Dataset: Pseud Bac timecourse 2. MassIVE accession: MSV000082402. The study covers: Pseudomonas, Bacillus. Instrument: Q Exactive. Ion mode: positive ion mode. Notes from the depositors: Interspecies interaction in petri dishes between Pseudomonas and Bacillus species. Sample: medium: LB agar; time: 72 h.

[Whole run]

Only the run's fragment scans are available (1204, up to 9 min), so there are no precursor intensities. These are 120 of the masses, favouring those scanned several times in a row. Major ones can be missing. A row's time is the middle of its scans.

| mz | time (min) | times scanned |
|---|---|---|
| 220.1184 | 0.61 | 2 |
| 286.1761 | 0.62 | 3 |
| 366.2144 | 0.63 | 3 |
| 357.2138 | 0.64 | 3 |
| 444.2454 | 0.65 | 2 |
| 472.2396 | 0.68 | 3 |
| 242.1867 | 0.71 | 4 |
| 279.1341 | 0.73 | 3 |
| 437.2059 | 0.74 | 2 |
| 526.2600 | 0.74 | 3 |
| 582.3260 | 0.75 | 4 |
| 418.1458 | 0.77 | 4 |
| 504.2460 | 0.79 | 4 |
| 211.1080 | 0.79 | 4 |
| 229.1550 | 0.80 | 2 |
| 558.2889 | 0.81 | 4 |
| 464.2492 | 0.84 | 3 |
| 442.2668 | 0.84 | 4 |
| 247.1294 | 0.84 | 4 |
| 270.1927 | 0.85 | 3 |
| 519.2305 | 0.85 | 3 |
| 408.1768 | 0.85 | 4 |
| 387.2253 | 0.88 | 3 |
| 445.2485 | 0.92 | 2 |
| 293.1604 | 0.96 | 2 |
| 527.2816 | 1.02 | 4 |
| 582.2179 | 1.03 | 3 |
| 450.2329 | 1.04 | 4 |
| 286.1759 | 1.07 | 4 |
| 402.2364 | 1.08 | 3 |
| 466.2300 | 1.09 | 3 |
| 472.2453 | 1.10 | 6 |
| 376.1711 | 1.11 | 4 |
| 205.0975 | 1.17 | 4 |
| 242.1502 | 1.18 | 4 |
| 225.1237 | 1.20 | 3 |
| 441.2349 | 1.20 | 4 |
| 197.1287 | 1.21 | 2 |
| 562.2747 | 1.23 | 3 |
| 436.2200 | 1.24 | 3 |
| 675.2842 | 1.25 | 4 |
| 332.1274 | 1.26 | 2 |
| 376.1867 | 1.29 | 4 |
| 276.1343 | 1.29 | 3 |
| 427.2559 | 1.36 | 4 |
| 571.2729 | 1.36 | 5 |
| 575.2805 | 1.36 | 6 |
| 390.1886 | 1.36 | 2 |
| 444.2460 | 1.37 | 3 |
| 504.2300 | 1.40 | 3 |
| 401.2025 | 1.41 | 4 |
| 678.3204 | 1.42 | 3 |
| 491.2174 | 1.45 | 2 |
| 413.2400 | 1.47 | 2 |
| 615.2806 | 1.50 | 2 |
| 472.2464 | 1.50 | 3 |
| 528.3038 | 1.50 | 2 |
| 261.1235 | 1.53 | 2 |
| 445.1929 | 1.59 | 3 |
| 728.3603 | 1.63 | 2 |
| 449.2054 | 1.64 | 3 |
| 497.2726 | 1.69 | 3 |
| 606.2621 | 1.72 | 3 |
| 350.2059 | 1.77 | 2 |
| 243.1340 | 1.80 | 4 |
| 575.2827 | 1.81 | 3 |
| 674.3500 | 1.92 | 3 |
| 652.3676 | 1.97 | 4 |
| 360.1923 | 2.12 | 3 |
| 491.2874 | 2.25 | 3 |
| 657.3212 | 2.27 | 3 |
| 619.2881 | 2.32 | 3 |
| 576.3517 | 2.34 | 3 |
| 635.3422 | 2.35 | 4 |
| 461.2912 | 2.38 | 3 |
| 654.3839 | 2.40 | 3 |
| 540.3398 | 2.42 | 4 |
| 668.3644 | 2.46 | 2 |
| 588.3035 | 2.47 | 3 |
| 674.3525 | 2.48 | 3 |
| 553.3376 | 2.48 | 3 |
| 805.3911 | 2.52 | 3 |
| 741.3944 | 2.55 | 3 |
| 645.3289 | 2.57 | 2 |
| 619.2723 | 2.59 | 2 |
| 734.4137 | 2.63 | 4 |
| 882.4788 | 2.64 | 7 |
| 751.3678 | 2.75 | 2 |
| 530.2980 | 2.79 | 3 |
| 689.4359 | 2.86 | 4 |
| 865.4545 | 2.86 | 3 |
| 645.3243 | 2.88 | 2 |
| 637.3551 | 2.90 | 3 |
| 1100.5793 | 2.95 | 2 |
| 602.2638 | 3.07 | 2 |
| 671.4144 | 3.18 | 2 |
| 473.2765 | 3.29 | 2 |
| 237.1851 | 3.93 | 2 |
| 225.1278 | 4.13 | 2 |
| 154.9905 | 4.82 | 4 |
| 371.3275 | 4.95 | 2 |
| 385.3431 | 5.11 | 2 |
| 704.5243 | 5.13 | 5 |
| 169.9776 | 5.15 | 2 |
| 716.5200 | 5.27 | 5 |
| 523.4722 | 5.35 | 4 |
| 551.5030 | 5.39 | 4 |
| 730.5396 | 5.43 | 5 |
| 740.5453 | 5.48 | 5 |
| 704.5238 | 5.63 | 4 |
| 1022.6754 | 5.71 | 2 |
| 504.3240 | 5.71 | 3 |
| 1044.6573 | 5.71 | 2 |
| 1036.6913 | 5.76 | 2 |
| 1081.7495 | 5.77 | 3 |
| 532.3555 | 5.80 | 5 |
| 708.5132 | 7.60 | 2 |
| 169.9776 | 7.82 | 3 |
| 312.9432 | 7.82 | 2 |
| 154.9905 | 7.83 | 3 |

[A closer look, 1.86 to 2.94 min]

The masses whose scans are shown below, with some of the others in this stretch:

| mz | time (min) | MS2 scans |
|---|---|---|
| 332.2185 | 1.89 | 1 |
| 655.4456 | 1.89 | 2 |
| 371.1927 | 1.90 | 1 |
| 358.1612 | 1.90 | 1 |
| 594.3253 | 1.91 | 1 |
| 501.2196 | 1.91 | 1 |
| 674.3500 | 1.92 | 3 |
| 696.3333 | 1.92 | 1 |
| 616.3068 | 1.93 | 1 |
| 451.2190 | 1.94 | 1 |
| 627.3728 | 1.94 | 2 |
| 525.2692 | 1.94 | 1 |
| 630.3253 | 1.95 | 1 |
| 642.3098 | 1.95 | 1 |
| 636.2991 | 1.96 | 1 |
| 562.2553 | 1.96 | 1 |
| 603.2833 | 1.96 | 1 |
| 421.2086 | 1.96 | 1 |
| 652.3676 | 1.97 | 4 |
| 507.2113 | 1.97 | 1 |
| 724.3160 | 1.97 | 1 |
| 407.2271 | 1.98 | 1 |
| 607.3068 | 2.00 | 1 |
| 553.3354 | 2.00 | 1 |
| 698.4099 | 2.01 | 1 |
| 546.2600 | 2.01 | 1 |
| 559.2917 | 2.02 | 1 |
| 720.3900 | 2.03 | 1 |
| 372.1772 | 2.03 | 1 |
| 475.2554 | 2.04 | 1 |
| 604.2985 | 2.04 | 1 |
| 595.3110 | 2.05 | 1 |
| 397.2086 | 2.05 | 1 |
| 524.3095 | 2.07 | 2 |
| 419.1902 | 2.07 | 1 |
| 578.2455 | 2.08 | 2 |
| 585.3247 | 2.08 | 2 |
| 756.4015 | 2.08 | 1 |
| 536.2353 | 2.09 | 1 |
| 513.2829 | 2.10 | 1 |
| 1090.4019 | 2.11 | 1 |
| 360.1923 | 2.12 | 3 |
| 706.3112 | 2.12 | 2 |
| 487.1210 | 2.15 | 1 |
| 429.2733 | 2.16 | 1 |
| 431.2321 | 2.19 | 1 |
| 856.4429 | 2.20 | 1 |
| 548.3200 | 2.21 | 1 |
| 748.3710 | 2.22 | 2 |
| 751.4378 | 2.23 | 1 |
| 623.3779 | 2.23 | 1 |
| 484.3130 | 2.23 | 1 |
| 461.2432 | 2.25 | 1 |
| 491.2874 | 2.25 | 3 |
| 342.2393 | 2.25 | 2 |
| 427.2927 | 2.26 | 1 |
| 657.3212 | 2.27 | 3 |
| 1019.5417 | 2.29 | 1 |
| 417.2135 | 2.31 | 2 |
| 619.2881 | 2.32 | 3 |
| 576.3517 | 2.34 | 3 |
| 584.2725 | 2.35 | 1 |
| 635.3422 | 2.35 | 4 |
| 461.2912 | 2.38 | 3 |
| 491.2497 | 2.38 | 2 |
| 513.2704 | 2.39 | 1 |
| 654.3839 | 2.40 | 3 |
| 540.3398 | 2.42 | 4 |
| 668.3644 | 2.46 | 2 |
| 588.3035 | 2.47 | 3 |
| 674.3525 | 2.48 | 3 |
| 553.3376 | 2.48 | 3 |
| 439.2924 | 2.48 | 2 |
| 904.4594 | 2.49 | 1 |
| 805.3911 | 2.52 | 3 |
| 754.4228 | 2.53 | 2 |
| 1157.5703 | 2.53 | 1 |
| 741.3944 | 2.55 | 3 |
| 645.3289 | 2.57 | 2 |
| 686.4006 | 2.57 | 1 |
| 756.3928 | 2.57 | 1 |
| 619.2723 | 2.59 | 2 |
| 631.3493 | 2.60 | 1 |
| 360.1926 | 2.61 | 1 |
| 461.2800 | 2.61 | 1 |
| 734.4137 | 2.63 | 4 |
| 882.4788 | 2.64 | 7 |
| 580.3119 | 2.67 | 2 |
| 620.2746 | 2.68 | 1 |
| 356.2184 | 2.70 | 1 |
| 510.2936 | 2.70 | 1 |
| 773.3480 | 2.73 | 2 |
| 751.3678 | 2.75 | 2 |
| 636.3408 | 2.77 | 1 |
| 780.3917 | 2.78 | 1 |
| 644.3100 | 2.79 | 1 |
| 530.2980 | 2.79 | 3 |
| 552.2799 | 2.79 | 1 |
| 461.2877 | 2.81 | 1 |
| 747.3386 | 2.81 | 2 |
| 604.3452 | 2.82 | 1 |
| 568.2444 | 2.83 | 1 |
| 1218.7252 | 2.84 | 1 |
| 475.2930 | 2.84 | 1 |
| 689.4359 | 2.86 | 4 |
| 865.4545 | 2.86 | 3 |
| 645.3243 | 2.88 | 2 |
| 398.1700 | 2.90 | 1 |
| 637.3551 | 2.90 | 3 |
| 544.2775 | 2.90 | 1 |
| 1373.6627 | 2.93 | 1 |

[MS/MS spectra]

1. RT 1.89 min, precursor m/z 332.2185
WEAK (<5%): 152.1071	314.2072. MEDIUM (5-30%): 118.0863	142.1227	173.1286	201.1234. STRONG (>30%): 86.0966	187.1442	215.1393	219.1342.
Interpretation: Ion C15H30N3O5+, likely [M+H]+ of C15H29N3O5; structure open.
Peaks: 314.2072: C15H28N3O4+ (loss of H2O); 219.1342: C9H19N2O4+; 215.1393: C10H19N2O3+; 201.1234: C9H17N2O3+; 187.1442: C9H19N2O2+; 173.1286: C8H17N2O2+; 152.1071: C9H14NO+; 142.1227: C8H16NO+; 118.0863: C5H12NO2+; 86.0966: C5H12N+
Possible structures for C15H29N3O5 [M+H]+ (probability): Ile-Thr-Val, CCC(C)C(N)C(=O)NC(C(=O)NC(C(=O)O)C(C)C)C(C)O, p=0.28; Leu-Thr-Val, CC(C)CC(N)C(=O)NC(C(=O)NC(C(=O)O)C(C)C)C(C)O, p=0.18; something else, p=0.54

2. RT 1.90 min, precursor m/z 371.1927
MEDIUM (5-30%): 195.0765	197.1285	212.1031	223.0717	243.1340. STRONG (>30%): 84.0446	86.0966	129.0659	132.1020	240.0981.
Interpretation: Ion C16H27N4O6+, likely [M+H]+ of C16H26N4O6; structure open.
Peaks: 243.1340: C11H19N2O4+; 240.0981: C10H14N3O4+; 223.0717: C10H11N2O4+; 212.1031: C9H14N3O3+; 197.1285: C10H17N2O2+; 195.0765: C9H11N2O3+; 132.1020: C6H14NO2+; 129.0659: C5H9N2O2+; 86.0966: C5H12N+; 84.0446: C4H6NO+
Possible structures for C16H26N4O6 [M+H]+ (probability): CC(C)CC(NC(=O)C(CCC(N)=O)NC(=O)C1CCC(=O)N1)C(=O)O (in silico), p=0.09; CCC(C)C(NC(=O)C(CCC(N)=O)NC(=O)C1CCC(=O)N1)C(=O)O (in silico), p=0.03; something else, p=0.88

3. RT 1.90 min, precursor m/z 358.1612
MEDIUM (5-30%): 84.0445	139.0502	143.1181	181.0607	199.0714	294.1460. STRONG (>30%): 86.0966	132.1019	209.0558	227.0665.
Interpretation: Ion C15H24N3O7+, likely [M+H]+ of C15H23N3O7; structure open.
Peaks: 294.1460: C14H20N3O4+ (loss of CH2O2 + H2O); 227.0665: C9H11N2O5+; 209.0558: C9H9N2O4+; 199.0714: C8H11N2O4+; 181.0607: C8H9N2O3+; 143.1181: C7H15N2O+; 139.0502: C6H7N2O2+; 132.1019: C6H14NO2+; 86.0966: C5H12N+; 84.0445: C4H6NO+

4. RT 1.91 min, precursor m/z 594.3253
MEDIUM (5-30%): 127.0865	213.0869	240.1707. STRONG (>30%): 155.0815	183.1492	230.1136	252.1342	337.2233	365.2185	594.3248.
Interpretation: Tentatively CCC(C)C(NC(=O)C1CCCN1C(=O)CNC(=O)C1CCCN1)C(=O)N1CCCC1C(=O)NC(CC(N)=O)C(=O)O or a related isomer (C27H43N7O8, [M+H]+).
Peaks: 594.3248: precursor; 252.1342: C12H18N3O3+; 240.1707: C12H22N3O2+; 230.1136: C9H16N3O4+; 213.0869: C9H13N2O4+; 183.1492: C10H19N2O+; 155.0815: C7H11N2O2+; 127.0865: C6H11N2O+

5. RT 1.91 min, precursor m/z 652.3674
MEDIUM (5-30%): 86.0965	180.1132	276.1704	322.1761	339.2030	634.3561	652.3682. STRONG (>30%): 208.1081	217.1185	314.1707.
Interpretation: Ion C30H50N7O9+, likely [M+H]+ of C30H49N7O9; structure open. Likely class: Polypeptides.
Peaks: 652.3682: precursor; 634.3561: C30H48N7O8+ (loss of H2O); 322.1761: C16H24N3O4+; 314.1707: C14H24N3O5+; 276.1704: C15H22N3O2+; 217.1185: C9H17N2O4+; 208.1081: C10H14N3O2+; 180.1132: C9H14N3O+; 86.0965: C5H12N+
Possible structures for C30H49N7O9 [M+H]+ (probability): CC(C)CC(NC(=O)C1CCCN1C(=O)C(N)CCC(N)=O)C(=O)N1CCCC1C(=O)N1CCCC1C(=O)NC(C(=O)O)C(C)O (in silico), p=0.16; something else, p=0.84

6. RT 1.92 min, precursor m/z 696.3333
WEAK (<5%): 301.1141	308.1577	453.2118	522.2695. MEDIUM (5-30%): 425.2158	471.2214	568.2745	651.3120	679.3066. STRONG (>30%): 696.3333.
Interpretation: Comes out with scan 5, and the two masses fit one molecule, C30H49N7O9, as [M+H]+ there and [M+2Na-H]+ here. Going by this scan only: Ion C32H47N7NaO9+, likely [M+Na]+ of C32H47N7O9; structure open.
Peaks: 696.3333: precursor; 679.3066: C32H44N6NaO9+ (loss of NH3); 651.3120: C31H44N6NaO8+ (loss of CH3NO); 301.1141: C11H17N4O6+
Possible structures for C32H47N7O9 [M+Na]+ (probability): CC(N)C(=O)NC(C(=O)N1CCCC1C(=O)NC(Cc1ccc(O)cc1)C(=O)N1CCCC1C(=O)NC(CCC(N)=O)C(=O)O)C(C)C, p=0.43; CC(=O)NCCCCC(N)C(=O)N1CCCC1C(=O)NC(Cc1ccc(O)cc1)C(=O)N1CCCC1C(=O)NC(CCC(N)=O)C(=O)O (in silico), p=0.05; something else, p=0.52

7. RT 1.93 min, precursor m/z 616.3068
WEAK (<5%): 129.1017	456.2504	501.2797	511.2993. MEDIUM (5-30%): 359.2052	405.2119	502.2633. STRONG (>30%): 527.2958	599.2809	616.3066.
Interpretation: Elutes with scan 4, and the two masses fit one molecule, C27H43N7O8, as [M+H]+ there and [M+Na]+ here. So this ion is probably C27H43N7NaO8+.
Peaks: 616.3066: precursor; 599.2809: C27H40N6NaO8+ (loss of NH3); 527.2958: C25H40N6NaO5+ (loss of C2H3NO3); 511.2993: C25H40N6NaO4+; 501.2797: C23H38N6NaO5+; 405.2119: C18H30N4NaO5+; 129.1017: C6H13N2O+

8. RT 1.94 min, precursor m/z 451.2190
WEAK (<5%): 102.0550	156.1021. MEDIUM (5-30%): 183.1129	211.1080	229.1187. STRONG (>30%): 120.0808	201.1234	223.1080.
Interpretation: The ion is C21H31N4O7+.
Peaks: 229.1187: C10H17N2O4+; 223.1080: C11H15N2O3+; 211.1080: C10H15N2O3+; 201.1234: C9H17N2O3+; 183.1129: C9H15N2O2+; 156.1021: C8H14NO2+; 120.0808: C8H10N+; 102.0550: C4H8NO2+

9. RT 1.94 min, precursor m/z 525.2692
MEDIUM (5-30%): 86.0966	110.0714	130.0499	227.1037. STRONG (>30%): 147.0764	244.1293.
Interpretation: The ion is C23H37N6O8+. Likely class: Polypeptides.
Peaks: 244.1293: C10H18N3O4+; 147.0764: C5H11N2O3+; 130.0499: C5H8NO3+; 110.0714: C5H8N3+; 86.0966: C5H12N+

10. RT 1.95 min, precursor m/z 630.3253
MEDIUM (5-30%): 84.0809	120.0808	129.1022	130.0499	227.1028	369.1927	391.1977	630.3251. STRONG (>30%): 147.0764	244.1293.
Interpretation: Ion C30H44N7O8+, likely [M+H]+ of C30H43N7O8; structure open. Likely class: Polypeptides.
Peaks: 630.3251: precursor; 391.1977: C19H27N4O5+; 369.1927: C20H25N4O3+; 244.1293: C10H18N3O4+; 227.1028: C10H15N2O4+; 147.0764: C5H11N2O3+; 130.0499: C5H8NO3+; 129.1022: C6H13N2O+; 120.0808: C8H10N+; 84.0809: C5H10N+
Possible structures for C30H43N7O8 [M+H]+ (probability): NCCCCC(NC(=O)C1CCC(=O)N1)C(=O)NC(Cc1ccccc1)C(=O)N1CCCC1C(=O)NC(CCC(N)=O)C(=O)O (in silico), p=0.23; something else, p=0.77

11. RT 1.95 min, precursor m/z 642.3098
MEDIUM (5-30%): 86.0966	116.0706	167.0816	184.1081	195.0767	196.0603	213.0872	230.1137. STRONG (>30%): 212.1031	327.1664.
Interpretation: The ion is C27H44N7O11+.
Peaks: 230.1137: C9H16N3O4+; 213.0872: C9H13N2O4+; 212.1031: C9H14N3O3+; 196.0603: C9H10NO4+; 195.0767: C9H11N2O3+; 184.1081: C8H14N3O2+; 167.0816: C8H11N2O2+; 116.0706: C5H10NO2+; 86.0966: C5H12N+

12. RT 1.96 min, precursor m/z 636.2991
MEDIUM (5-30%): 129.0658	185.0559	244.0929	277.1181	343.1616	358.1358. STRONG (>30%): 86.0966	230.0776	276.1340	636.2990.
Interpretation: Ion C28H42N7O10+, likely [M+H]+ of C28H41N7O10; structure open.
Peaks: 636.2990: precursor; 358.1358: C13H20N5O7+; 277.1181: C14H17N2O4+; 276.1340: C14H18N3O3+; 244.0929: C9H14N3O5+; 230.0776: C8H12N3O5+; 185.0559: C7H9N2O4+; 129.0658: C5H9N2O2+; 86.0966: C5H12N+
Possible structures for C28H41N7O10 [M+H]+ (probability): CCC(C)C(N)C(=O)NC(CC(N)=O)C(=O)NC(CC(=O)O)C(=O)NC(CCC(N)=O)C(=O)NC(Cc1ccccc1)C(=O)O (in silico), p=0.13; something else, p=0.87

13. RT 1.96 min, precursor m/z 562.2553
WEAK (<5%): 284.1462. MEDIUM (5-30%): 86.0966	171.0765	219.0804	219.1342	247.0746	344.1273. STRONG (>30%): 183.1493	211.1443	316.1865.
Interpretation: Ion C23H40N5O9S+, likely [M+H]+ of C23H39N5O9S; structure open.
Peaks: 344.1273: C14H22N3O5S+; 316.1865: C14H26N3O5+; 219.1342: C9H19N2O4+; 211.1443: C11H19N2O2+; 183.1493: C10H19N2O+; 171.0765: C7H11N2O3+; 86.0966: C5H12N+
Possible structures for C23H39N5O9S [M+H]+ (probability): CCC(C)C(NC(=O)C1CCCN1C(=O)C(CCSC)NC(=O)C(N)CC(=O)O)C(=O)NC(CO)C(=O)O (in silico), p=0.11; CSCCC(NC(=O)C(N)CC(=O)O)C(=O)N1CCCC1C(=O)NC(CC(C)C)C(=O)NC(CO)C(=O)O (in silico), p=0.06; something else, p=0.83

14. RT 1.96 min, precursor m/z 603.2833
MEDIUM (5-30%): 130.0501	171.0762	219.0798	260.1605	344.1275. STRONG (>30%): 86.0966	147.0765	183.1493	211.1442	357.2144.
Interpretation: Ion C25H43N6O9S+, likely [M+H]+ of C25H42N6O9S; structure open.
Peaks: 357.2144: C16H29N4O5+; 344.1275: C14H22N3O5S+; 260.1605: C11H22N3O4+; 211.1442: C11H19N2O2+; 183.1493: C10H19N2O+; 171.0762: C7H11N2O3+; 147.0765: C5H11N2O3+; 130.0501: C5H8NO3+; 86.0966: C5H12N+
Possible structures for C25H42N6O9S [M+H]+ (probability): CSCCC(NC(=O)C(N)CC(=O)O)C(=O)N1CCCC1C(=O)NC(CC(C)C)C(=O)NC(CCC(N)=O)C(=O)O (in silico), p=0.07; CCC(C)C(NC(=O)C1CCCN1C(=O)C(CCSC)NC(=O)C(N)CC(=O)O)C(=O)NC(CCC(N)=O)C(=O)O (in silico), p=0.04; something else, p=0.89

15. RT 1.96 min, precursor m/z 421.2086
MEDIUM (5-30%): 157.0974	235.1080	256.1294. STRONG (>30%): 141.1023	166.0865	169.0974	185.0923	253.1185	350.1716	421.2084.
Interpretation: Ion C20H29N4O6+, likely [M+H]+ of C20H28N4O6; structure open.
Peaks: 421.2084: precursor; 350.1716: C17H24N3O5+ (loss of C3H5NO); 256.1294: C11H18N3O4+; 253.1185: C12H17N2O4+; 235.1080: C12H15N2O3+; 185.0923: C8H13N2O3+; 169.0974: C8H13N2O2+; 166.0865: C9H12NO2+; 157.0974: C7H13N2O2+; 141.1023: C7H13N2O+
Possible structures for C20H28N4O6 [M+H]+ (probability): CC(N)C(=O)N1CCCC1C(=O)NC(CO)C(=O)NC(Cc1ccccc1)C(=O)O (in silico), p=0.22; something else, p=0.78

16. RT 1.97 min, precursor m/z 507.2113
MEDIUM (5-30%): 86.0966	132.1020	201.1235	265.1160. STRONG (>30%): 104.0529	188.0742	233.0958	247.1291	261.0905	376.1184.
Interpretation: Ion C20H35N4O9S+, likely [M+H]+ of C20H34N4O9S; structure open.
Peaks: 376.1184: C14H22N3O7S+; 247.1291: C10H19N2O5+; 201.1235: C9H17N2O3+; 188.0742: C8H14NO2S+; 132.1020: C6H14NO2+; 104.0529: C4H10NS+; 86.0966: C5H12N+
Possible structures for C20H34N4O9S [M+H]+ (probability): CSCCC(N)C(=O)NC(CCC(=O)O)C(=O)NC(CC(=O)O)C(=O)NC(CC(C)C)C(=O)O (in silico), p=0.07; CCC(C)C(NC(=O)C(CC(=O)O)NC(=O)C(CCC(=O)O)NC(=O)C(N)CCSC)C(=O)O (in silico), p=0.05; something else, p=0.88

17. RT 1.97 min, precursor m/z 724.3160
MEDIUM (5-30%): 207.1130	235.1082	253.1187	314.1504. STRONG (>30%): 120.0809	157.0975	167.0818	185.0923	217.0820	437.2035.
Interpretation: Ion C31H46N7O13+, likely [M+H]+ of C31H45N7O13; structure open.
Peaks: 314.1504: C17H20N3O3+; 253.1187: C12H17N2O4+; 235.1082: C12H15N2O3+; 217.0820: C8H13N2O5+; 207.1130: C11H15N2O2+; 185.0923: C8H13N2O3+; 167.0818: C8H11N2O2+; 157.0975: C7H13N2O2+; 120.0809: C8H10N+

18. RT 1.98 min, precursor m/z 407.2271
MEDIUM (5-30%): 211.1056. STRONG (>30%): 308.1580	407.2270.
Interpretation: Ion C18H32N4NaO5+, likely [M+Na]+ of C18H32N4O5; structure open.
Peaks: 407.2270: precursor; 308.1580: C13H23N3NaO4+ (loss of C5H9NO); 211.1056: C8H16N2NaO3+
Possible structures for C18H32N4O5 [M+Na]+ (probability): CCC(C)C(N)C(=O)NCC(=O)N1CCCC1C(=O)NC(C(=O)O)C(C)C (in silico), p=0.12; CC(C)CC(N)C(=O)NCC(=O)N1CCCC1C(=O)NC(C(=O)O)C(C)C (in silico), p=0.12; something else, p=0.76

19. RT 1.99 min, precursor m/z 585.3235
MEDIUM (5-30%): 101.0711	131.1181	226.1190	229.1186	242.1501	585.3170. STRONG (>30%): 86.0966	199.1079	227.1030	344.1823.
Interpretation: Ion C26H45N6O9+, likely [M+H]+ of C26H44N6O9; structure open. Likely class: Carboxylic acids and derivatives.
Peaks: 344.1823: C15H26N3O6+; 242.1501: C11H20N3O3+; 229.1186: C10H17N2O4+; 227.1030: C10H15N2O4+; 226.1190: C10H16N3O3+; 199.1079: C9H15N2O3+; 131.1181: C6H15N2O+; 101.0711: C4H9N2O+; 86.0966: C5H12N+
Possible structures for C26H44N6O9 [M+H]+ (probability): CC(C)CC(N)C(=O)NC(CCC(N)=O)C(=O)N1CCCC1C(=O)NC(CCC(=O)O)C(=O)NC(C(=O)O)C(C)C (in silico), p=0.11; CCC(C)C(N)C(=O)NC(CCC(N)=O)C(=O)N1CCCC1C(=O)NC(CCC(=O)O)C(=O)NC(C(=O)O)C(C)C (in silico), p=0.07; something else, p=0.82

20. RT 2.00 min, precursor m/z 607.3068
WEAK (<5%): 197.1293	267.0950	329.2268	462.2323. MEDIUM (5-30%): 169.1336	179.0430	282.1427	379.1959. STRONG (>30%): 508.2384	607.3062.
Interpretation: Comes out with scan 19, and together they fit one molecule, C26H44N6O9, as [M+H]+ there and [M+Na]+ here. That would make the ion C26H44N6NaO9+.
Peaks: 607.3062: precursor; 508.2384: C21H35N5NaO8+ (loss of C5H9NO); 462.2323: C20H33N5NaO6+; 282.1427: C11H21N3NaO4+; 267.0950: C10H16N2NaO5+; 179.0430: C6H8N2NaO3+; 169.1336: C9H17N2O+

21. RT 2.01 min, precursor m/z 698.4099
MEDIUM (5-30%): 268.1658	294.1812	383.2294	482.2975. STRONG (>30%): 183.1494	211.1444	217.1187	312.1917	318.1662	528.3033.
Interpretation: Ion C32H56N7O10+, likely [M+H]+ of C32H55N7O10; structure open.
Peaks: 528.3033: C24H42N5O8+; 318.1662: C13H24N3O6+; 312.1917: C15H26N3O4+; 294.1812: C15H24N3O3+; 268.1658: C13H22N3O3+; 217.1187: C9H17N2O4+; 211.1444: C11H19N2O2+; 183.1494: C10H19N2O+

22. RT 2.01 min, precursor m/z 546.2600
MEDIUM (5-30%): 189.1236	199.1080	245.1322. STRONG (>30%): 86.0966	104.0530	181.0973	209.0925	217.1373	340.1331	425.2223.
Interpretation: Ion C23H40N5O8S+, likely [M+H]+ of C23H39N5O8S; structure open.
Peaks: 340.1331: C15H22N3O4S+; 217.1373: C10H21N2OS+; 209.0925: C10H13N2O3+; 199.1080: C9H15N2O3+; 189.1236: C8H17N2O3+; 181.0973: C9H13N2O2+; 104.0530: C4H10NS+; 86.0966: C5H12N+
Possible structures for C23H39N5O8S [M+H]+ (probability): CSCCC(NC(=O)C1CCCN1C(=O)C(N)CCC(=O)O)C(=O)NC(CC(C)C)C(=O)NCC(=O)O (in silico), p=0.12; CCC(C)C(NC(=O)C(CCSC)NC(=O)C1CCCN1C(=O)C(N)CCC(=O)O)C(=O)NCC(=O)O (in silico), p=0.04; something else, p=0.84

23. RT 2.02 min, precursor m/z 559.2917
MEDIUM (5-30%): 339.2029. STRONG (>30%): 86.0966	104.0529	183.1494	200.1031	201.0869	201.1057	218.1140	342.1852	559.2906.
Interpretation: Ion C24H43N6O7S+, likely [M+H]+ of C24H42N6O7S; structure open. Likely class: Polypeptides.
Peaks: 559.2906: precursor; 342.1852: C16H28N3O3S+; 339.2029: C16H27N4O4+; 218.1140: C8H16N3O4+; 201.0869: C8H13N2O4+; 200.1031: C8H14N3O3+; 183.1494: C10H19N2O+; 104.0529: C4H10NS+; 86.0966: C5H12N+
Possible structures for C24H42N6O7S [M+H]+ (probability): CCC(C)C(NC(=O)C1CCCN1C(=O)C(N)CCSC)C(=O)NC(CCC(N)=O)C(=O)NC(C)C(=O)O, p=0.29; CSCCC(N)C(=O)N1CCCC1C(=O)NC(CC(C)C)C(=O)NC(CCC(N)=O)C(=O)NC(C)C(=O)O (in silico), p=0.05; something else, p=0.66

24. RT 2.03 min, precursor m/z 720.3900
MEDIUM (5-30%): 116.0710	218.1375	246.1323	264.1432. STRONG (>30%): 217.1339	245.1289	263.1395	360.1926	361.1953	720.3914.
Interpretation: Elutes with scan 21, and the two masses fit one molecule, C32H55N7O10, as [M+H]+ there and [M+Na]+ here. The ion is then C32H55N7NaO10+.
Peaks: 720.3914: precursor; 264.1432: C10H19N5NaO2+; 263.1395: C14H19N2O3+; 245.1289: C14H17N2O2+; 217.1339: C13H17N2O+; 116.0710: C5H10NO2+

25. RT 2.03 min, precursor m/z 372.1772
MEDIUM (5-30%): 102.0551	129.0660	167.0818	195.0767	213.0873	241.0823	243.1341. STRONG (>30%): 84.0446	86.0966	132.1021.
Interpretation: The ion is C16H26N3O7+.
Peaks: 243.1341: C11H19N2O4+; 241.0823: C10H13N2O5+; 213.0873: C9H13N2O4+; 195.0767: C9H11N2O3+; 167.0818: C8H11N2O2+; 132.1021: C6H14NO2+; 129.0660: C5H9N2O2+; 102.0551: C4H8NO2+; 86.0966: C5H12N+; 84.0446: C4H6NO+
Possible structures for C16H27N3O8 [M+H-H2O]+ (probability): Glu-Glu-Leu, CC(C)CC(NC(=O)C(CCC(=O)O)NC(=O)C(N)CCC(=O)O)C(=O)O, p=0.10; Glu-Glu-Ile, CCC(C)C(NC(=O)C(CCC(=O)O)NC(=O)C(N)CCC(=O)O)C(=O)O, p=0.04; something else, p=0.86

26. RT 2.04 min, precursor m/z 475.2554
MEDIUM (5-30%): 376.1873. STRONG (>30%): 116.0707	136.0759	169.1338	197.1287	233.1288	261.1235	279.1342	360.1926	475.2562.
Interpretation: Ion C24H35N4O6+, likely [M+H]+ of C24H34N4O6; structure open. Likely class: Polypeptides.
Peaks: 475.2562: precursor; 376.1873: C19H26N3O5+ (loss of C5H9NO); 360.1926: C19H26N3O4+; 279.1342: C14H19N2O4+; 261.1235: C14H17N2O3+; 233.1288: C13H17N2O2+; 197.1287: C10H17N2O2+; 169.1338: C9H17N2O+; 136.0759: C8H10NO+; 116.0707: C5H10NO2+
Possible structures for C24H34N4O6 [M+H]+ (probability): CC(C)C(N)C(=O)N1CCCC1C(=O)NC(Cc1ccc(O)cc1)C(=O)N1CCCC1C(=O)O (in silico), p=0.23; something else, p=0.77

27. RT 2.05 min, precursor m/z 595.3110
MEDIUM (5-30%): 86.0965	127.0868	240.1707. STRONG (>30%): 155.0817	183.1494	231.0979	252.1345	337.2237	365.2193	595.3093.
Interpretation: Ion C27H43N6O9+, likely [M+H]+ of C27H42N6O9; structure open.
Peaks: 595.3093: precursor; 365.2193: C18H29N4O4+; 252.1345: C12H18N3O3+; 240.1707: C12H22N3O2+; 231.0979: C9H15N2O5+; 183.1494: C10H19N2O+; 155.0817: C7H11N2O2+; 127.0868: C6H11N2O+; 86.0965: C5H12N+
Possible structures for C27H42N6O9 [M+H]+ (probability): CCC(C)C(NC(=O)C1CCCN1C(=O)CNC(=O)C1CCCN1)C(=O)N1CCCC1C(=O)NC(CC(=O)O)C(=O)O (in silico), p=0.15; something else, p=0.85

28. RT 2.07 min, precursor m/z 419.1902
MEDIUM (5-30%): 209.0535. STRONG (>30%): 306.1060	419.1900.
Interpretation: The ion is C18H28N4NaO6+. May be an in-source fragment.
Peaks: 419.1900: precursor; 306.1060: C12H17N3NaO5+; 209.0535: C7H10N2NaO4+

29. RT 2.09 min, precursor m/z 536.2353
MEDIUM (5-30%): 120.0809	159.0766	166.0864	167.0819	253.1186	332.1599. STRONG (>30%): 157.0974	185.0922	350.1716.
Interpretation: Ion C24H34N5O9+, likely [M+H]+ of C24H33N5O9; structure open.
Peaks: 350.1716: C17H24N3O5+; 332.1599: C17H22N3O4+; 253.1186: C12H17N2O4+; 185.0922: C8H13N2O3+; 167.0819: C8H11N2O2+; 166.0864: C9H12NO2+; 159.0766: C6H11N2O3+; 157.0974: C7H13N2O2+; 120.0809: C8H10N+
Possible structures for C24H33N5O9 [M+H]+ (probability): CC(NC(=O)C(N)CC(=O)O)C(=O)N1CCCC1C(=O)NC(CO)C(=O)NC(Cc1ccccc1)C(=O)O (in silico), p=0.12; CC(N)C(=O)NC(CC(=O)O)C(=O)N1CCCC1C(=O)NC(CO)C(=O)NC(Cc1ccccc1)C(=O)O (in silico), p=0.06; something else, p=0.82

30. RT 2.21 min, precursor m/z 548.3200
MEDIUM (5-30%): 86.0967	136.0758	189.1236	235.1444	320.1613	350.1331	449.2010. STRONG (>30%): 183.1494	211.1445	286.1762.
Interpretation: Ion formula probably C26H42N7O6+.
Peaks: 449.2010: C19H27N7O6+•; 320.1613: C16H22N3O4+; 286.1762: C13H24N3O4+; 235.1444: C13H19N2O2+; 211.1445: C11H19N2O2+; 189.1236: C8H17N2O3+; 183.1494: C10H19N2O+; 136.0758: C8H10NO+; 86.0967: C5H12N+

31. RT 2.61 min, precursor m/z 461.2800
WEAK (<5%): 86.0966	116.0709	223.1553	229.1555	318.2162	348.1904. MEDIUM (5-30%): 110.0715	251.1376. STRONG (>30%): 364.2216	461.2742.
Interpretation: Low-mass fragments fit 116.0709 C5H10NO2+, 110.0715 C5H8N3+, 86.0966 C5H12N+. Possible markers: 110.0715 (histidine immonium).

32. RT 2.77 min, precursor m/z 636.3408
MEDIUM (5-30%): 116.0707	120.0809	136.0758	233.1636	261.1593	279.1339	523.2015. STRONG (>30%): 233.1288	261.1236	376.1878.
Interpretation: Ion C34H46N5O7+, likely [M+H]+ of C34H45N5O7; structure open.
Peaks: 376.1878: C19H26N3O5+; 279.1339: C14H19N2O4+; 261.1593: C15H21N2O2+; 261.1236: C14H17N2O3+; 233.1636: C12H19N5+•; 233.1288: C13H17N2O2+; 136.0758: C8H10NO+; 120.0809: C8H10N+; 116.0707: C5H10NO2+
Possible structures for C34H45N5O7 [M+H]+ (probability): CC(C)CC(NC(=O)C(N)Cc1ccccc1)C(=O)N1CCCC1C(=O)NC(Cc1ccc(O)cc1)C(=O)N1CCCC1C(=O)O (in silico), p=0.06; CCC(C)C(NC(=O)C(N)Cc1ccccc1)C(=O)N1CCCC1C(=O)NC(Cc1ccc(O)cc1)C(=O)N1CCCC1C(=O)O (in silico), p=0.05; something else, p=0.89

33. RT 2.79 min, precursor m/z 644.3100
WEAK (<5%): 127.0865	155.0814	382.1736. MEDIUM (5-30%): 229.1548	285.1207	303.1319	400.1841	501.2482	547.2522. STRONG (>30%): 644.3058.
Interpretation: Ion C33H43N5NaO7+, likely [M+Na]+ of C33H43N5O7; structure open.
Peaks: 644.3058: precursor; 547.2522: C28H36N4NaO6+ (loss of C5H7NO); 303.1319: C14H20N2NaO4+; 229.1548: C11H21N2O3+; 155.0814: C7H11N2O2+; 127.0865: C6H11N2O+
Possible structures for C33H43N5O7 [M+Na]+ (probability): CC(C)C(N)C(=O)NC(Cc1ccc(O)cc1)C(=O)N1CCCC1C(=O)NC(Cc1ccccc1)C(=O)N1CCCC1C(=O)O (in silico), p=0.18; CC(C)C(NC(=O)C(N)Cc1ccc(O)cc1)C(=O)N1CCCC1C(=O)NC(Cc1ccccc1)C(=O)N1CCCC1C(=O)O, p=0.07; something else, p=0.75

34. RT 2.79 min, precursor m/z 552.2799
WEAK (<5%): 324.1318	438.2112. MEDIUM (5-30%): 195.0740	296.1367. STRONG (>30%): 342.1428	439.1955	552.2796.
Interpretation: Ion C27H39N5NaO6+, likely [M+Na]+ of C27H39N5O6; structure open.
Peaks: 552.2796: precursor; 439.1955: C21H28N4NaO5+; 438.2112: C21H29N5NaO4+; 342.1428: C16H21N3NaO4+; 195.0740: C7H12N2NaO3+
Possible structures for C27H39N5O6 [M+Na]+ (probability): CCC(C)C(NC(=O)C1CCCN1C(=O)C(Cc1ccccc1)NC(=O)CNC(=O)C1CCCN1)C(=O)O (in silico), p=0.07; CCC(C)C(NC(=O)C1CCCN1C(=O)C(Cc1ccccc1)NC(=O)C1CCCN1C(=O)CN)C(=O)O, p=0.04; CC(C)CC(NC(=O)C1CCCN1C(=O)C(Cc1ccccc1)NC(=O)CNC(=O)C1CCCN1)C(=O)O (in silico), p=0.03; something else, p=0.86

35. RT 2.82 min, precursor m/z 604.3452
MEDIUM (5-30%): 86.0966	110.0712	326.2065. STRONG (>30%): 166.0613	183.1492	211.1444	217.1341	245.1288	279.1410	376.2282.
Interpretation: Ion C29H46N7O7+, likely [M+H]+ of C29H45N7O7; structure open.
Peaks: 376.2282: C25H30NO2+; 279.1410: C8H19N6O5+; 245.1288: C14H17N2O2+; 217.1341: C13H17N2O+; 211.1444: C11H19N2O2+; 183.1492: C10H19N2O+; 166.0613: C7H8N3O2+; 110.0712: C5H8N3+; 86.0966: C5H12N+

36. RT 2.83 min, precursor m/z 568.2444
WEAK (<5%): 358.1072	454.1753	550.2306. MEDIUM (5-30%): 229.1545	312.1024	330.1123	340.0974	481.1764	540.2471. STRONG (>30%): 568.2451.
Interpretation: Ion C26H31FN9O5+; neutral C26H30FN9O5, RDBE 16; structure open.
Peaks: 568.2451: precursor; 550.2306: C26H29FN9O4+ (loss of H2O); 540.2471: C25H31FN9O4+ (loss of CO); 229.1545: C11H21N2O3+

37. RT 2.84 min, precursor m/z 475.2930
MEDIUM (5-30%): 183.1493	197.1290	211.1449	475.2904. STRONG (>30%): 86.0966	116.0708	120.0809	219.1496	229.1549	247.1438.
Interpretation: Ion C25H39N4O5+, likely [M+H]+ of C25H38N4O5; structure open.
Peaks: 475.2904: precursor; 247.1438: C14H19N2O2+; 229.1549: C11H21N2O3+; 219.1496: C13H19N2O+; 211.1449: C11H19N2O2+; 197.1290: C10H17N2O2+; 183.1493: C10H19N2O+; 120.0809: C8H10N+; 116.0708: C5H10NO2+; 86.0966: C5H12N+

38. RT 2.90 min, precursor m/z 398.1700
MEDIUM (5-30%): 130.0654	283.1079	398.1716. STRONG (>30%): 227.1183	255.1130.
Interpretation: Ion C21H24N3O5+, likely [M+H]+ of C21H23N3O5; structure open.
Peaks: 398.1716: precursor; 283.1079: C16H15N2O3+; 255.1130: C15H15N2O2+; 227.1183: C14H15N2O+; 130.0654: C9H8N+

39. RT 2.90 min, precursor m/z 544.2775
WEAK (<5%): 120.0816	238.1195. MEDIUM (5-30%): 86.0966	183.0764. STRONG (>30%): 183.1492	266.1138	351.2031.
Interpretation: Ion C27H38N5O7+, likely [M+H]+ of C27H37N5O7; structure open.
Peaks: 351.2031: C17H27N4O4+; 266.1138: C12H16N3O4+; 238.1195: C11H16N3O3+; 183.1492: C10H19N2O+; 183.0764: C8H11N2O3+; 120.0816: C8H10N+; 86.0966: C5H12N+
Possible structures for C27H37N5O7 [M+H]+ (probability): CCC(C)C(NC(=O)C1CCCN1C(=O)CNC(=O)C1CCC(=O)N1)C(=O)NC(Cc1ccccc1)C(=O)O (in silico), p=0.21; something else, p=0.79

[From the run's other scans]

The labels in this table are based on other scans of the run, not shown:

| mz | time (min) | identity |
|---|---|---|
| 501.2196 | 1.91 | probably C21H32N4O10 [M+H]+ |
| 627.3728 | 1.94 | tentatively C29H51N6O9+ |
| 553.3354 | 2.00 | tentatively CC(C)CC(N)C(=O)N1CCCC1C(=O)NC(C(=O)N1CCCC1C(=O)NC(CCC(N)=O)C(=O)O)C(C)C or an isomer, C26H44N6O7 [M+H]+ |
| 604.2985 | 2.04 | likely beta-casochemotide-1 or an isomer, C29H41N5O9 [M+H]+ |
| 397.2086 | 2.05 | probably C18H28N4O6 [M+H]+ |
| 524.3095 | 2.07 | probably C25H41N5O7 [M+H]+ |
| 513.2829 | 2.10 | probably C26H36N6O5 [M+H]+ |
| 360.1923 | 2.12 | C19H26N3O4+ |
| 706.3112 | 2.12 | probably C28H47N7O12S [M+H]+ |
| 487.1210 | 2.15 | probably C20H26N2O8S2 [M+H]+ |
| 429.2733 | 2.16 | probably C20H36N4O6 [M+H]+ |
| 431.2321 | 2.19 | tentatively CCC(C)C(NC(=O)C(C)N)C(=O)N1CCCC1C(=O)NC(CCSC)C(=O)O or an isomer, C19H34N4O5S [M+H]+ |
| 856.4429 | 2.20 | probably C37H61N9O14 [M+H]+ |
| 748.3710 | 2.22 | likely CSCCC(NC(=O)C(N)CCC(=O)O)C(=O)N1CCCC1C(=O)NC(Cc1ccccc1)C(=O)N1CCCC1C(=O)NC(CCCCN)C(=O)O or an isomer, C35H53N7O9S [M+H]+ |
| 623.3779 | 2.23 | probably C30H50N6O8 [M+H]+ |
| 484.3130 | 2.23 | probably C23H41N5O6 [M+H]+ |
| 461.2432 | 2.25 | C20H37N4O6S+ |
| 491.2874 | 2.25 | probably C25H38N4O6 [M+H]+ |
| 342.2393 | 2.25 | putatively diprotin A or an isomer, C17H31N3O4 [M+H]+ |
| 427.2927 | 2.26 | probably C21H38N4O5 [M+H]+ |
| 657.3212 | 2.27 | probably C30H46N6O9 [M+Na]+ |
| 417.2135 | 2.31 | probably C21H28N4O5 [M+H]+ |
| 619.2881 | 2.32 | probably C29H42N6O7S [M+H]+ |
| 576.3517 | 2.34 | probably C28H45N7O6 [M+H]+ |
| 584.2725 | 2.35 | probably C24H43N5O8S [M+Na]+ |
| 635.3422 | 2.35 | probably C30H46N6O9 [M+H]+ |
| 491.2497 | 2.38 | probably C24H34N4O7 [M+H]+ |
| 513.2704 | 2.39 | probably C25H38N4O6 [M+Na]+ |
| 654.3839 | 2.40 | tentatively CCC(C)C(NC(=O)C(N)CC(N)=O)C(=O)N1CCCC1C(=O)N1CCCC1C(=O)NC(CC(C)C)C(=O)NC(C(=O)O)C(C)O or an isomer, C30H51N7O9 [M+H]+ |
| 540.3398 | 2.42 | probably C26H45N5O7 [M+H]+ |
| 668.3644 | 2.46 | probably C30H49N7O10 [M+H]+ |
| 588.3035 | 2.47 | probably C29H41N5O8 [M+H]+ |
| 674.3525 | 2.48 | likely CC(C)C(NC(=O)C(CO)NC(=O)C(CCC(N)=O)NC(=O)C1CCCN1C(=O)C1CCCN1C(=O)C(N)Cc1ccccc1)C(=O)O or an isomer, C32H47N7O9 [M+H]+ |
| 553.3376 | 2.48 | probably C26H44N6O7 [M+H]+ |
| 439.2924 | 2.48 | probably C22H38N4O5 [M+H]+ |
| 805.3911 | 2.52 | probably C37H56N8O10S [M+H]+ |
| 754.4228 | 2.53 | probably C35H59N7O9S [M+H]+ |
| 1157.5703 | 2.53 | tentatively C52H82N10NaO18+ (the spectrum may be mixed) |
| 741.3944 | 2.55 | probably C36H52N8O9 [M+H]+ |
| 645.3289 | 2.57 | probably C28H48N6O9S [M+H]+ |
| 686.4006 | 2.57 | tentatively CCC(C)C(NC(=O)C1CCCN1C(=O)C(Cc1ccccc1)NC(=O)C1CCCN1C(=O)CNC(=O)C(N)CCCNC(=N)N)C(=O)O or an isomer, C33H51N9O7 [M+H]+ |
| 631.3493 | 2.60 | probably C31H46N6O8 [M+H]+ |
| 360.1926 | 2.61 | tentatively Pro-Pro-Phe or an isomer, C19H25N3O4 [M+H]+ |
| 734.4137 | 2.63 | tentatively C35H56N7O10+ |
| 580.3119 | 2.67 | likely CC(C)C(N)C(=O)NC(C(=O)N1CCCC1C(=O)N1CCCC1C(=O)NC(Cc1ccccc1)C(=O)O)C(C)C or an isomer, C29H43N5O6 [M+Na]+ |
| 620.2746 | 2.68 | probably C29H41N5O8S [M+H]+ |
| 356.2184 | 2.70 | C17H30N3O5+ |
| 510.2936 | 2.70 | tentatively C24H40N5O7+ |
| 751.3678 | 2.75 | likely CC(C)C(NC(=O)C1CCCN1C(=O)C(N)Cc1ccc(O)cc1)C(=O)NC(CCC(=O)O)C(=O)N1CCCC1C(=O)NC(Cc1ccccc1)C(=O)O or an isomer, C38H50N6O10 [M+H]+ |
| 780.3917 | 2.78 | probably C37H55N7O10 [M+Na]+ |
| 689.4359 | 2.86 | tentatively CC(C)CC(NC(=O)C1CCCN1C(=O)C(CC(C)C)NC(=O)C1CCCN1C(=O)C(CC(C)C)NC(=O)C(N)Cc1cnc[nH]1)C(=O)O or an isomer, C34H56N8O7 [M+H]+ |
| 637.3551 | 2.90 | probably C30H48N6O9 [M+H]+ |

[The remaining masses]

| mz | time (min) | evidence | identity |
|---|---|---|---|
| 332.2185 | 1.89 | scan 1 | probably C15H29N3O5 [M+H]+ |
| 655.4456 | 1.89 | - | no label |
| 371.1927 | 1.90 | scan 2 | probably C16H26N4O6 [M+H]+ |
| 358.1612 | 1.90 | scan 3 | probably C15H23N3O7 [M+H]+ |
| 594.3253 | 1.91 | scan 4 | tentatively CCC(C)C(NC(=O)C1CCCN1C(=O)CNC(=O)C1CCCN1)C(=O)N1CCCC1C(=O)NC(CC(N)=O)C(=O)O or an isomer, C27H43N7O8 [M+H]+ |
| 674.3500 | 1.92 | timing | probably [M+Na]+ of the molecule that gives 652.3676 (C30H49N7O9) |
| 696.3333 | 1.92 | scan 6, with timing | probably C32H47N7O9 [M+Na]+, though it may just be [M+2Na-H]+ of the molecule that gives 652.3676 (C30H49N7O9) |
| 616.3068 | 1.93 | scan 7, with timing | probably [M+Na]+ of the molecule that gives 594.3253 (C27H43N7O8) |
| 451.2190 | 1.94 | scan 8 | C21H31N4O7+ |
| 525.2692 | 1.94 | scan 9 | C23H37N6O8+ |
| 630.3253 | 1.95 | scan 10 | probably C30H43N7O8 [M+H]+ |
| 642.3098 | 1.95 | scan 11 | C27H44N7O11+ |
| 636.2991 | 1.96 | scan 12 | probably C28H41N7O10 [M+H]+ |
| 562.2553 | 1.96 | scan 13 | probably C23H39N5O9S [M+H]+ |
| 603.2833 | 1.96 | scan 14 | probably C25H42N6O9S [M+H]+ |
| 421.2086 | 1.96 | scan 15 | probably C20H28N4O6 [M+H]+ |
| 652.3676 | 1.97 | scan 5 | probably C30H49N7O9 [M+H]+ |
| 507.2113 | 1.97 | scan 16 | probably C20H34N4O9S [M+H]+ |
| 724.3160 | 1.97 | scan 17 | probably C31H45N7O13 [M+H]+ |
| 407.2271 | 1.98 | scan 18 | probably C18H32N4O5 [M+Na]+ |
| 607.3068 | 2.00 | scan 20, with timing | probably [M+Na]+ of the molecule that gives 585.3247 (C26H44N6O9) |
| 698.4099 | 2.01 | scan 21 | probably C32H55N7O10 [M+H]+ |
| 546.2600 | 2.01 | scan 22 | probably C23H39N5O8S [M+H]+ |
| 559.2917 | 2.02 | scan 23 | probably C24H42N6O7S [M+H]+ |
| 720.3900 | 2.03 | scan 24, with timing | probably [M+Na]+ of the molecule that gives 698.4099 (C32H55N7O10) |
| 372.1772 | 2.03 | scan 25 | C16H26N3O7+ |
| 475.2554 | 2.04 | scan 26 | probably C24H34N4O6 [M+H]+ |
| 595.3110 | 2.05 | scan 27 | probably C27H42N6O9 [M+H]+ |
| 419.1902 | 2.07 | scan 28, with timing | probably [M+Na]+ of the molecule that gives 397.2086 (C18H28N4O6) |
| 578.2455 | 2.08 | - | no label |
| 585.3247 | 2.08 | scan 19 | probably C26H44N6O9 [M+H]+ |
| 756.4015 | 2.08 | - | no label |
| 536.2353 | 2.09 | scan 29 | probably C24H33N5O9 [M+H]+ |
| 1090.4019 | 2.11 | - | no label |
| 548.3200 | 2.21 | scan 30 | tentatively C26H42N7O6+ |
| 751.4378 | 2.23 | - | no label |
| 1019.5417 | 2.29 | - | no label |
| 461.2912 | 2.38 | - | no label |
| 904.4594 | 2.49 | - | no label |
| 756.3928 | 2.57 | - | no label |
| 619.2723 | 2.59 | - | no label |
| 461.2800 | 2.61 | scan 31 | no label |
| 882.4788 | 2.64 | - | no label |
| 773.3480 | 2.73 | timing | probably [M+Na]+ of the molecule that gives 751.3678 (C38H50N6O10) |
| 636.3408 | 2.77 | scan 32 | probably C34H45N5O7 [M+H]+ |
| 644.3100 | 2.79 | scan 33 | probably C33H43N5O7 [M+Na]+ |
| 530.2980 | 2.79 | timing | probably [M+H]+ of the molecule that gives 552.2799 (C27H39N5O6) |
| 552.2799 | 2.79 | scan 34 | probably C27H39N5O6 [M+Na]+ |
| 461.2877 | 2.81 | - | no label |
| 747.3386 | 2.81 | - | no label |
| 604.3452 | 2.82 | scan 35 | probably C29H45N7O7 [M+H]+ |
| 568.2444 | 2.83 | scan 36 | C26H31FN9O5+ |
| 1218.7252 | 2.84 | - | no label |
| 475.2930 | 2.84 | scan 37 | probably C25H38N4O5 [M+H]+ |
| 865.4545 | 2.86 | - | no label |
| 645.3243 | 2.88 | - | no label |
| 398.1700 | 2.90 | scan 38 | probably C21H23N3O5 [M+H]+ |
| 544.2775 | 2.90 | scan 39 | probably C27H37N5O7 [M+H]+ |
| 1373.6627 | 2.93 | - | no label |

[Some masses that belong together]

- At 1.91 min, 2 masses probably come from one molecule, tentatively CCC(C)C(NC(=O)C1CCCN1C(=O)CNC(=O)C1CCCN1)C(=O)N1CCCC1C(=O)NC(CC(N)=O)C(=O)O or an isomer (C27H43N7O8): 594.3253 [M+H]+ and 616.3068 [M+Na]+.
- At 1.97 min, 2 masses probably come from one molecule, C30H49N7O9: 652.3676 [M+H]+ and 674.3500 [M+Na]+.
- At 2.01 min, 2 masses probably come from one molecule, C32H55N7O10: 698.4099 [M+H]+ and 720.3900 [M+Na]+.
- At 2.05 min, 2 masses probably come from one molecule, C18H28N4O6: 397.2086 [M+H]+ and 419.1902 [M+Na]+.
- At 2.08 min, 2 masses probably come from one molecule, C26H44N6O9: 585.3247 [M+H]+ and 607.3068 [M+Na]+.
- At 2.75 min, 2 masses probably come from one molecule, likely CC(C)C(NC(=O)C1CCCN1C(=O)C(N)Cc1ccc(O)cc1)C(=O)NC(CCC(=O)O)C(=O)N1CCCC1C(=O)NC(Cc1ccccc1)C(=O)O or an isomer (C38H50N6O10): 751.3678 [M+H]+ and 773.3480 [M+Na]+.
- At 2.79 min, 2 masses probably come from one molecule, C27H39N5O6: 552.2799 [M+Na]+ and 530.2980 [M+H]+.